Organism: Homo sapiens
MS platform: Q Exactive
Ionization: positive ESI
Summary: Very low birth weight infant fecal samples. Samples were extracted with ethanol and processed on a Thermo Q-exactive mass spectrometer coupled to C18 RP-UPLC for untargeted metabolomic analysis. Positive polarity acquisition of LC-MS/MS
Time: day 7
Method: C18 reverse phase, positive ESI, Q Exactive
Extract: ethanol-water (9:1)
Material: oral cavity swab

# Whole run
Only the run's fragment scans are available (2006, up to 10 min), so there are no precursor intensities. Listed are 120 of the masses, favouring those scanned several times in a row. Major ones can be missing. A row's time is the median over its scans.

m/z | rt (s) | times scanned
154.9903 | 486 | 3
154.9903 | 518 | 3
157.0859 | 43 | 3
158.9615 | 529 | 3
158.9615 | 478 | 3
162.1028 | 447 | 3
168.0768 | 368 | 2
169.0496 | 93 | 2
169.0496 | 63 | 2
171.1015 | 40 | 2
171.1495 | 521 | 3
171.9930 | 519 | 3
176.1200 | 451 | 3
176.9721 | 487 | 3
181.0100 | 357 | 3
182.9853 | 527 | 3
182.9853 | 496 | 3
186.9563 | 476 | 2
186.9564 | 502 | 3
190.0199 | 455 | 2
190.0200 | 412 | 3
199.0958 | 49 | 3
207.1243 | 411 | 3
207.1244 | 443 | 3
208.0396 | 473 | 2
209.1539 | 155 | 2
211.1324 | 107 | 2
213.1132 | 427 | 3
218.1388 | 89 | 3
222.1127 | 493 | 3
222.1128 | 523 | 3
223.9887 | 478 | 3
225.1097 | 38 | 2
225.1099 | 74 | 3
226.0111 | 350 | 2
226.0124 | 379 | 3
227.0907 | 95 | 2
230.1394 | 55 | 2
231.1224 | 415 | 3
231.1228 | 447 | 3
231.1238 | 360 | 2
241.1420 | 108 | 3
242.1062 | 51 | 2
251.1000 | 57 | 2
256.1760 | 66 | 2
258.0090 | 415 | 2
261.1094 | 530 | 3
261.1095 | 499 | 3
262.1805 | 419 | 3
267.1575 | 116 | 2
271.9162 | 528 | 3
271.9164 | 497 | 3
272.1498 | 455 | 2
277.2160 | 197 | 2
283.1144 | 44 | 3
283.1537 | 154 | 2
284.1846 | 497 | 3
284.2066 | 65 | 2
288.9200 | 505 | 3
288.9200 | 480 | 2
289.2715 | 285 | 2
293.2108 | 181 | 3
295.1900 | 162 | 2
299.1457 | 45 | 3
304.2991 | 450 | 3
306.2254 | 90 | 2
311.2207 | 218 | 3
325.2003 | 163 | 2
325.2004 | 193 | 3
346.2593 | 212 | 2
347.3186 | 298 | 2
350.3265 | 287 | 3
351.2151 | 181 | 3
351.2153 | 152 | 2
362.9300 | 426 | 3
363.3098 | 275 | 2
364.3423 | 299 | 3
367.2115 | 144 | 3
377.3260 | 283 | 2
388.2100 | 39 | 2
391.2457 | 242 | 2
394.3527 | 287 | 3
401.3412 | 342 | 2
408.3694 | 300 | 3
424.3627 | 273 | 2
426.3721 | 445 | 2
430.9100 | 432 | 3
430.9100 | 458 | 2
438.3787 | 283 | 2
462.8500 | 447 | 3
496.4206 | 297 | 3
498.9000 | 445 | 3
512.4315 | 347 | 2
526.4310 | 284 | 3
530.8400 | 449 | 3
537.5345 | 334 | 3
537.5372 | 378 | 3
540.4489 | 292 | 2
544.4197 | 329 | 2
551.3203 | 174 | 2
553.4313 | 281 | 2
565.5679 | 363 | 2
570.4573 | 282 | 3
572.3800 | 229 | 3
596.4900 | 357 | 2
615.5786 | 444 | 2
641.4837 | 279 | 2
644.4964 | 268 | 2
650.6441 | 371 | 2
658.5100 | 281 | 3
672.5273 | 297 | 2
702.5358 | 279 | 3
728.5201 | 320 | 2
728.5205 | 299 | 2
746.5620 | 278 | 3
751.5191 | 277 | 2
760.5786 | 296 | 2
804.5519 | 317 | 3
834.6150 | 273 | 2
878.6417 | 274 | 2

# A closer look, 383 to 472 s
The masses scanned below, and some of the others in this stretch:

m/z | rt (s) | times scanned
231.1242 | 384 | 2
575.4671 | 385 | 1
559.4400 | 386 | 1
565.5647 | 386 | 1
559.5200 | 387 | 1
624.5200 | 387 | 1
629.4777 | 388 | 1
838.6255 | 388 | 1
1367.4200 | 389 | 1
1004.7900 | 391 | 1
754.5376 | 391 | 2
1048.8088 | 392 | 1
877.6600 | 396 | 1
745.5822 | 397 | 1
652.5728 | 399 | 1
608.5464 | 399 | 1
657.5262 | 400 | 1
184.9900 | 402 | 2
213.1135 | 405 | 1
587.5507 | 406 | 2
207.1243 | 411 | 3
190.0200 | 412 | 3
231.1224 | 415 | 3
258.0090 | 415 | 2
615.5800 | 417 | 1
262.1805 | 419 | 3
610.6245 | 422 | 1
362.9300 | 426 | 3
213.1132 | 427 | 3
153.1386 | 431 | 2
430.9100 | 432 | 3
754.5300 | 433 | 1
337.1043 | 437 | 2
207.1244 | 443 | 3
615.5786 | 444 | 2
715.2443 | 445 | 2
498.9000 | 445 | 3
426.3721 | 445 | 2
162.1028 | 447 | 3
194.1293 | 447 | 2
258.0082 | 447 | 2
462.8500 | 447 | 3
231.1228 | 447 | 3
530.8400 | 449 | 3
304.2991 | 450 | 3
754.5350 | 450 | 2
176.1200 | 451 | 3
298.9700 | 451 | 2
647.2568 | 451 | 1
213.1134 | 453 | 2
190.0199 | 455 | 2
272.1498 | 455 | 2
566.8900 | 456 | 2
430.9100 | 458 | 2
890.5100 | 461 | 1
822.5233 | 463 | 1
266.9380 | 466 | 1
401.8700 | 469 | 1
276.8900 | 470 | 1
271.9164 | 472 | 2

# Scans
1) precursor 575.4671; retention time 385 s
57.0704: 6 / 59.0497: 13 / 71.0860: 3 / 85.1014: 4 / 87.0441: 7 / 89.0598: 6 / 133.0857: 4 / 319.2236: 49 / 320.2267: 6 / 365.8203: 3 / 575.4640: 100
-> Low-mass fragments fit 89.0598 C4H9O2+, 87.0441 C4H7O2+, 85.1014 C6H13+, 71.0860 C5H11+, 59.0497 C3H7O+, 57.0704 C4H9+.

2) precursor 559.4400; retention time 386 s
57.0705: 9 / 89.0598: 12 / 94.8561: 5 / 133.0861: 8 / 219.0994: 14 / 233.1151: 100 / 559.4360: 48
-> Low-mass fragments fit 89.0598 C4H9O2+, 57.0705 C4H9+.

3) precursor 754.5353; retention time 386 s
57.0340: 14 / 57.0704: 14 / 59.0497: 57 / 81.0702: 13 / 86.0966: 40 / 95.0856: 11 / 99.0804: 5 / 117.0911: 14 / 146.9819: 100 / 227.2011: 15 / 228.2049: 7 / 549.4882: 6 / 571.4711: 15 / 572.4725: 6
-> Tentative composition C40H78NNaO8P+. Estimated probability 0.61.
Peaks: 227.2011 C14H27O2+; 146.9819 C2H5NaO4P+; 117.0911 C6H13O2+; 99.0804 C6H11O+; 95.0856 C7H11+; 86.0966 C5H12N+; 81.0702 C6H9+; 59.0497 C3H7O+; 57.0704 C4H9+; 57.0340 C3H5O+

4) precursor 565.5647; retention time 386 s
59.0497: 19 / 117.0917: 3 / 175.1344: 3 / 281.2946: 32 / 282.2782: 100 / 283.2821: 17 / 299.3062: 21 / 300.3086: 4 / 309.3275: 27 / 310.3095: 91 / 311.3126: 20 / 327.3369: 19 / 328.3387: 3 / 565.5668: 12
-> Likely N-[2-(hexadecanoylamino)ethyl]octadecanamide, CCCCCCCCCCCCCCCCCC(=O)NCCNC(=O)CCCCCCCCCCCCCCC or a close isomer (C36H72N2O2, [M+H]+). Estimated probability 0.73.
Peaks: 565.5668 precursor; 327.3369 C20H43N2O+; 310.3095 C20H40NO+; 309.3275 C20H41N2+; 299.3062 C18H39N2O+; 282.2782 C18H36NO+; 281.2946 C18H37N2+; 59.0497 C3H7O+

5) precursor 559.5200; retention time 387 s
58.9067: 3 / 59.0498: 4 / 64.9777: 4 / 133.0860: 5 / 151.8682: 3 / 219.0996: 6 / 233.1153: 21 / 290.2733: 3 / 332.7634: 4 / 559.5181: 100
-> Tentative composition C36H67N2O2+. A better scan would help confirm this.

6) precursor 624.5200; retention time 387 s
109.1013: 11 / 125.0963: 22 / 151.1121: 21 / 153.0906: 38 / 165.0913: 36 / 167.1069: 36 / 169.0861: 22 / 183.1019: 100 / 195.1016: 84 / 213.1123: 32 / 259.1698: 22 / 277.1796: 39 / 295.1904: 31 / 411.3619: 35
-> Tentative composition C37H70NO6+. Estimated probability 0.52.
Peaks: 295.1904 C17H27O4+; 277.1796 C17H25O3+; 259.1698 C17H23O2+; 213.1123 C11H17O4+; 195.1016 C11H15O3+; 183.1019 C10H15O3+; 169.0861 C9H13O3+; 167.1069 C10H15O2+; 165.0913 C10H13O2+; 153.0906 C9H13O2+; 151.1121 C10H15O+; 125.0963 C8H13O+; 109.1013 C8H13+

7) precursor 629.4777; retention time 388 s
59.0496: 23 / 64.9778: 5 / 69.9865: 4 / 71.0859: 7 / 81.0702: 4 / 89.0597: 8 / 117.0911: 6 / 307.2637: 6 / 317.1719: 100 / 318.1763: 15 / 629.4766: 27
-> Low-mass fragments fit 89.0597 C4H9O2+, 71.0859 C5H11+, 59.0496 C3H7O+.

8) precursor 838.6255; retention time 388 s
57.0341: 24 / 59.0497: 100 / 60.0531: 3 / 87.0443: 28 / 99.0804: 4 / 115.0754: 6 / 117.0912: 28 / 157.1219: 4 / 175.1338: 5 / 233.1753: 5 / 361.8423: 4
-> Low-mass fragments fit 87.0443 C4H7O2+, 59.0497 C3H7O+, 57.0341 C3H5O+.

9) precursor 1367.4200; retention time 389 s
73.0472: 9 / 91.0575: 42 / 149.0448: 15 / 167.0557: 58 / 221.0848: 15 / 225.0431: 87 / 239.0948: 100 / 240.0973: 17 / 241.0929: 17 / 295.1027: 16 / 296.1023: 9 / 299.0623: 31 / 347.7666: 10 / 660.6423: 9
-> Likely siloxane background ion. Estimated probability 0.95.

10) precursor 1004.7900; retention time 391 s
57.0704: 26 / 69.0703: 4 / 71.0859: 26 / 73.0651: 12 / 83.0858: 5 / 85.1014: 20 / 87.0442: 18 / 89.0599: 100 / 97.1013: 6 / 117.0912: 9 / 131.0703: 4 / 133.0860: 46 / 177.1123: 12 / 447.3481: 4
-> Low-mass fragments fit 97.1013 C7H13+, 89.0599 C4H9O2+, 87.0442 C4H7O2+, 85.1014 C6H13+, 83.0858 C6H11+, 73.0651 C4H9O+, 71.0859 C5H11+, 57.0704 C4H9+. Often a marker: 89.0599 (polyethylene glycol unit); isomers are possible.

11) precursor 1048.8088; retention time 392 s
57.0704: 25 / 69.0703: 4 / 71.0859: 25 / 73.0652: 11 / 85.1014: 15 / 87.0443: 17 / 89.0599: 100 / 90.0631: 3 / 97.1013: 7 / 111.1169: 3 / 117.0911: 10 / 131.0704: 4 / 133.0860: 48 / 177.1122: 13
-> Low-mass fragments fit 97.1013 C7H13+, 89.0599 C4H9O2+, 87.0443 C4H7O2+, 85.1014 C6H13+, 73.0652 C4H9O+, 71.0859 C5H11+, 57.0704 C4H9+. Often a marker: 89.0599 (polyethylene glycol unit); isomers are possible.

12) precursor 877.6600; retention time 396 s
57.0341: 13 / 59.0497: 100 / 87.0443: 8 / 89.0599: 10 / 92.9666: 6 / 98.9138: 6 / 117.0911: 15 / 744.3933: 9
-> Likely formula C46H94O13 ([M+Na]+, ion C46H94NaO13+). Another ion of the same compound would help confirm this. Estimated probability 0.82.
Peaks: 117.0911 C6H13O2+; 87.0443 C4H7O2+; 59.0497 C3H7O+; 57.0341 C3H5O+

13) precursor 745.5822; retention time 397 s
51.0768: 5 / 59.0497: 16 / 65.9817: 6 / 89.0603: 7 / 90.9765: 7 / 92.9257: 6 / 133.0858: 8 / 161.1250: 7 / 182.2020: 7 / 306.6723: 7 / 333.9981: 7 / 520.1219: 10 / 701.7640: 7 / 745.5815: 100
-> Tentative composition C40H82NaO10+. Another ion of the same compound would help confirm this.

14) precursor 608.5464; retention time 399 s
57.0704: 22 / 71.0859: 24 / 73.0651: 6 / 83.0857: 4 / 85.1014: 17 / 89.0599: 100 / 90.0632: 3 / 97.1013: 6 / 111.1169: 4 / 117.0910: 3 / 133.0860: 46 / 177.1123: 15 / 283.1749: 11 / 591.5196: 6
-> Likely formula C34H70O7 ([M+NH4]+, ion C34H74NO7+). Estimated probability 0.93.
Possible structures for C34H70O7 [M+NH4]+ (probability): CCCCCCCCCCCCCCCCCCCCCCOCCOCCOCCOCCOCCOCCO (in silico), p=15%; CCCCCCCCCCCCCCCCCCCCCOCC(C)OCCOCCOCCOCCOCCO (in silico), p=3%; CCCCCCCCCCCCCCCCCCCCOCC(C)OCC(C)OCCOCCOCCOCCO (in silico), p=3%; something else, p=79%
Peaks: 591.5196 C34H71O7+; 283.1749 C12H27O7+; 111.1169 C8H15+; 97.1013 C7H13+; 85.1014 C6H13+; 83.0857 C6H11+; 73.0651 C4H9O+; 71.0859 C5H11+; 57.0704 C4H9+

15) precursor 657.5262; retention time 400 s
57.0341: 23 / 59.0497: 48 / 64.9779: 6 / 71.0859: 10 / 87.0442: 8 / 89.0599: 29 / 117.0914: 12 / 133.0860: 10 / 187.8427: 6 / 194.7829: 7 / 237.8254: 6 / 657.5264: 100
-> Likely formula C36H74O8 ([M+Na]+, ion C36H74NaO8+). Another ion of the same compound would help confirm this. Estimated probability 0.91.
Peaks: 657.5264 precursor; 117.0914 C6H13O2+; 87.0442 C4H7O2+; 71.0859 C5H11+; 59.0497 C3H7O+; 57.0341 C3H5O+

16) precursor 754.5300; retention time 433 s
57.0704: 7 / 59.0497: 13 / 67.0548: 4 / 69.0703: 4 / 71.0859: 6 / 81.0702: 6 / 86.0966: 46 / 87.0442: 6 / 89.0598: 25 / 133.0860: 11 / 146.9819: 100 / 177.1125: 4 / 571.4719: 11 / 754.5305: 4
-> Tentative composition C40H78NNaO8P+. Estimated probability 0.61.
Peaks: 754.5305 precursor; 146.9819 C2H5NaO4P+; 87.0442 C4H7O2+; 86.0966 C5H12N+; 81.0702 C6H9+; 71.0859 C5H11+; 69.0703 C5H9+; 67.0548 C5H7+; 59.0497 C3H7O+; 57.0704 C4H9+

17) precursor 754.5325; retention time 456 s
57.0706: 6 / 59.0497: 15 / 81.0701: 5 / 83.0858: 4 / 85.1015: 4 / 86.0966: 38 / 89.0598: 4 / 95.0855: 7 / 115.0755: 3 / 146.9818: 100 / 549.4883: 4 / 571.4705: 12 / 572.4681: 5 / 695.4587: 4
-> Tentative composition C40H78NNaO8P+. Estimated probability 0.61. Likely class: Glycerophospholipids.
Peaks: 695.4587 C37H69NaO8P+; 572.4681 C34H63NNaO4+; 146.9818 C2H5NaO4P+; 95.0855 C7H11+; 86.0966 C5H12N+; 83.0858 C6H11+; 81.0701 C6H9+; 59.0497 C3H7O+; 57.0706 C4H9+

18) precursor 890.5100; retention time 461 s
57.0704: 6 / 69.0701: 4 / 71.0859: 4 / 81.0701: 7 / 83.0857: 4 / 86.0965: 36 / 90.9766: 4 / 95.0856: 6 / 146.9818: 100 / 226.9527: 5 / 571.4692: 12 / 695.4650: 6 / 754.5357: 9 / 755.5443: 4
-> Low-mass fragments fit 95.0856 C7H11+, 86.0965 C5H12N+, 81.0701 C6H9+, 57.0704 C4H9+. Often a marker: 86.0965 (leucine or isoleucine immonium); isomers are possible.

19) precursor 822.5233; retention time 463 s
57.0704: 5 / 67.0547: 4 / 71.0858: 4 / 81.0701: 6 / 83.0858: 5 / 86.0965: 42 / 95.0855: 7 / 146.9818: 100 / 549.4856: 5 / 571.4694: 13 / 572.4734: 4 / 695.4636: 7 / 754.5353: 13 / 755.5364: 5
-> Low-mass fragments fit 95.0855 C7H11+, 86.0965 C5H12N+, 83.0858 C6H11+, 81.0701 C6H9+, 57.0704 C4H9+.

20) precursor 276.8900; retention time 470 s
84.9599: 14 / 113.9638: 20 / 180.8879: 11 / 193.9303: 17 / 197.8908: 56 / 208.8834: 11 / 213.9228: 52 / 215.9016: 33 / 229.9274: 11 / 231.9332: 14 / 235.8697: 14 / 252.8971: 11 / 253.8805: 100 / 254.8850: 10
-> Likely inorganic or metal-containing ion. Estimated probability 0.80.

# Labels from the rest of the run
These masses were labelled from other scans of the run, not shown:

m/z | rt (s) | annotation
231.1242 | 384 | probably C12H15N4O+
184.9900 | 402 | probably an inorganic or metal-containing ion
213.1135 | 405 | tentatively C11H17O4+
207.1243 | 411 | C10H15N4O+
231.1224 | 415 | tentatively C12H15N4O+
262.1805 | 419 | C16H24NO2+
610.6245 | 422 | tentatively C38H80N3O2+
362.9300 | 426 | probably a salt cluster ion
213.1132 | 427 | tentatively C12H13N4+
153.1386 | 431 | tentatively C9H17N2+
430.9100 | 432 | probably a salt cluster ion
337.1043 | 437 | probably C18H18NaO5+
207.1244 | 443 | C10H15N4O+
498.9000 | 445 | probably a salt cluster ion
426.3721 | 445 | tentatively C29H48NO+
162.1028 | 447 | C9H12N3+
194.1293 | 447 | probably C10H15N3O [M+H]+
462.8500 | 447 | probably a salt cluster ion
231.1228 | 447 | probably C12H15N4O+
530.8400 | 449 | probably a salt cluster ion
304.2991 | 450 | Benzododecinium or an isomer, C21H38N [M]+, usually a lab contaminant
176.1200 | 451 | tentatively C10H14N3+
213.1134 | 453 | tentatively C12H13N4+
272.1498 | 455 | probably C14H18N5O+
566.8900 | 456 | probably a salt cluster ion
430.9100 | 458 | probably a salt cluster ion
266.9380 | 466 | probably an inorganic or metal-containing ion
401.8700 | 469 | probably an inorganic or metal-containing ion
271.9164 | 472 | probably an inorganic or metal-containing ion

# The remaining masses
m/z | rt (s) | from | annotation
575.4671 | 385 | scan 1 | unknown
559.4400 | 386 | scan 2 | unknown
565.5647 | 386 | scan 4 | likely N-[2-(hexadecanoylamino)ethyl]octadecanamide or an isomer, C36H72N2O2 [M+H]+, usually a lab contaminant
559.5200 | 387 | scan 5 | tentatively C36H67N2O2+
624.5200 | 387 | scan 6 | tentatively C37H70NO6+
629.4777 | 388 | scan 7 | unknown
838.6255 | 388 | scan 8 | unknown
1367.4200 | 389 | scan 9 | probably a siloxane background ion
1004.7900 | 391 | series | likely a PEG-type polymer or detergent, one of a series 44.026 Da apart in neutral mass
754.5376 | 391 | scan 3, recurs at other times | tentatively C40H78NNaO8P+ (perhaps background, or a peak's tail)
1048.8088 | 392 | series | likely a PEG-type polymer or detergent, one of a series 44.026 Da apart in neutral mass
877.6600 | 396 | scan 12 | probably C46H94O13 [M+Na]+
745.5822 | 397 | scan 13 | tentatively C40H82NaO10+
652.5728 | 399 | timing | probably [M+NH4]+ of the molecule that gives 657.5262 (C36H74O8)
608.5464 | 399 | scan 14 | probably C34H70O7 [M+NH4]+, in a PEG-type series, so probably a contaminant
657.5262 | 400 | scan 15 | probably C36H74O8 [M+Na]+
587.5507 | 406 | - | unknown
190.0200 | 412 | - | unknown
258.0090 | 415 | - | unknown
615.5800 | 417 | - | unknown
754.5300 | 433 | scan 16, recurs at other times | tentatively C40H78NNaO8P+ (perhaps background, or a peak's tail)
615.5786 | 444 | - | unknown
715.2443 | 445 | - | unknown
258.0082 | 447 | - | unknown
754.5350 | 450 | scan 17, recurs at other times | tentatively C40H78NNaO8P+ (perhaps background, or a peak's tail)
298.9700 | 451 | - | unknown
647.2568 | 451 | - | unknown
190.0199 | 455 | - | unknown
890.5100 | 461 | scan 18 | unknown
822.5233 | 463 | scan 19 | unknown
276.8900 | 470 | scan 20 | probably an inorganic or metal-containing ion

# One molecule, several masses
- At 400 s, 2 masses probably come from one molecule, C36H74O8: 657.5262 [M+Na]+ and 652.5728 [M+NH4]+.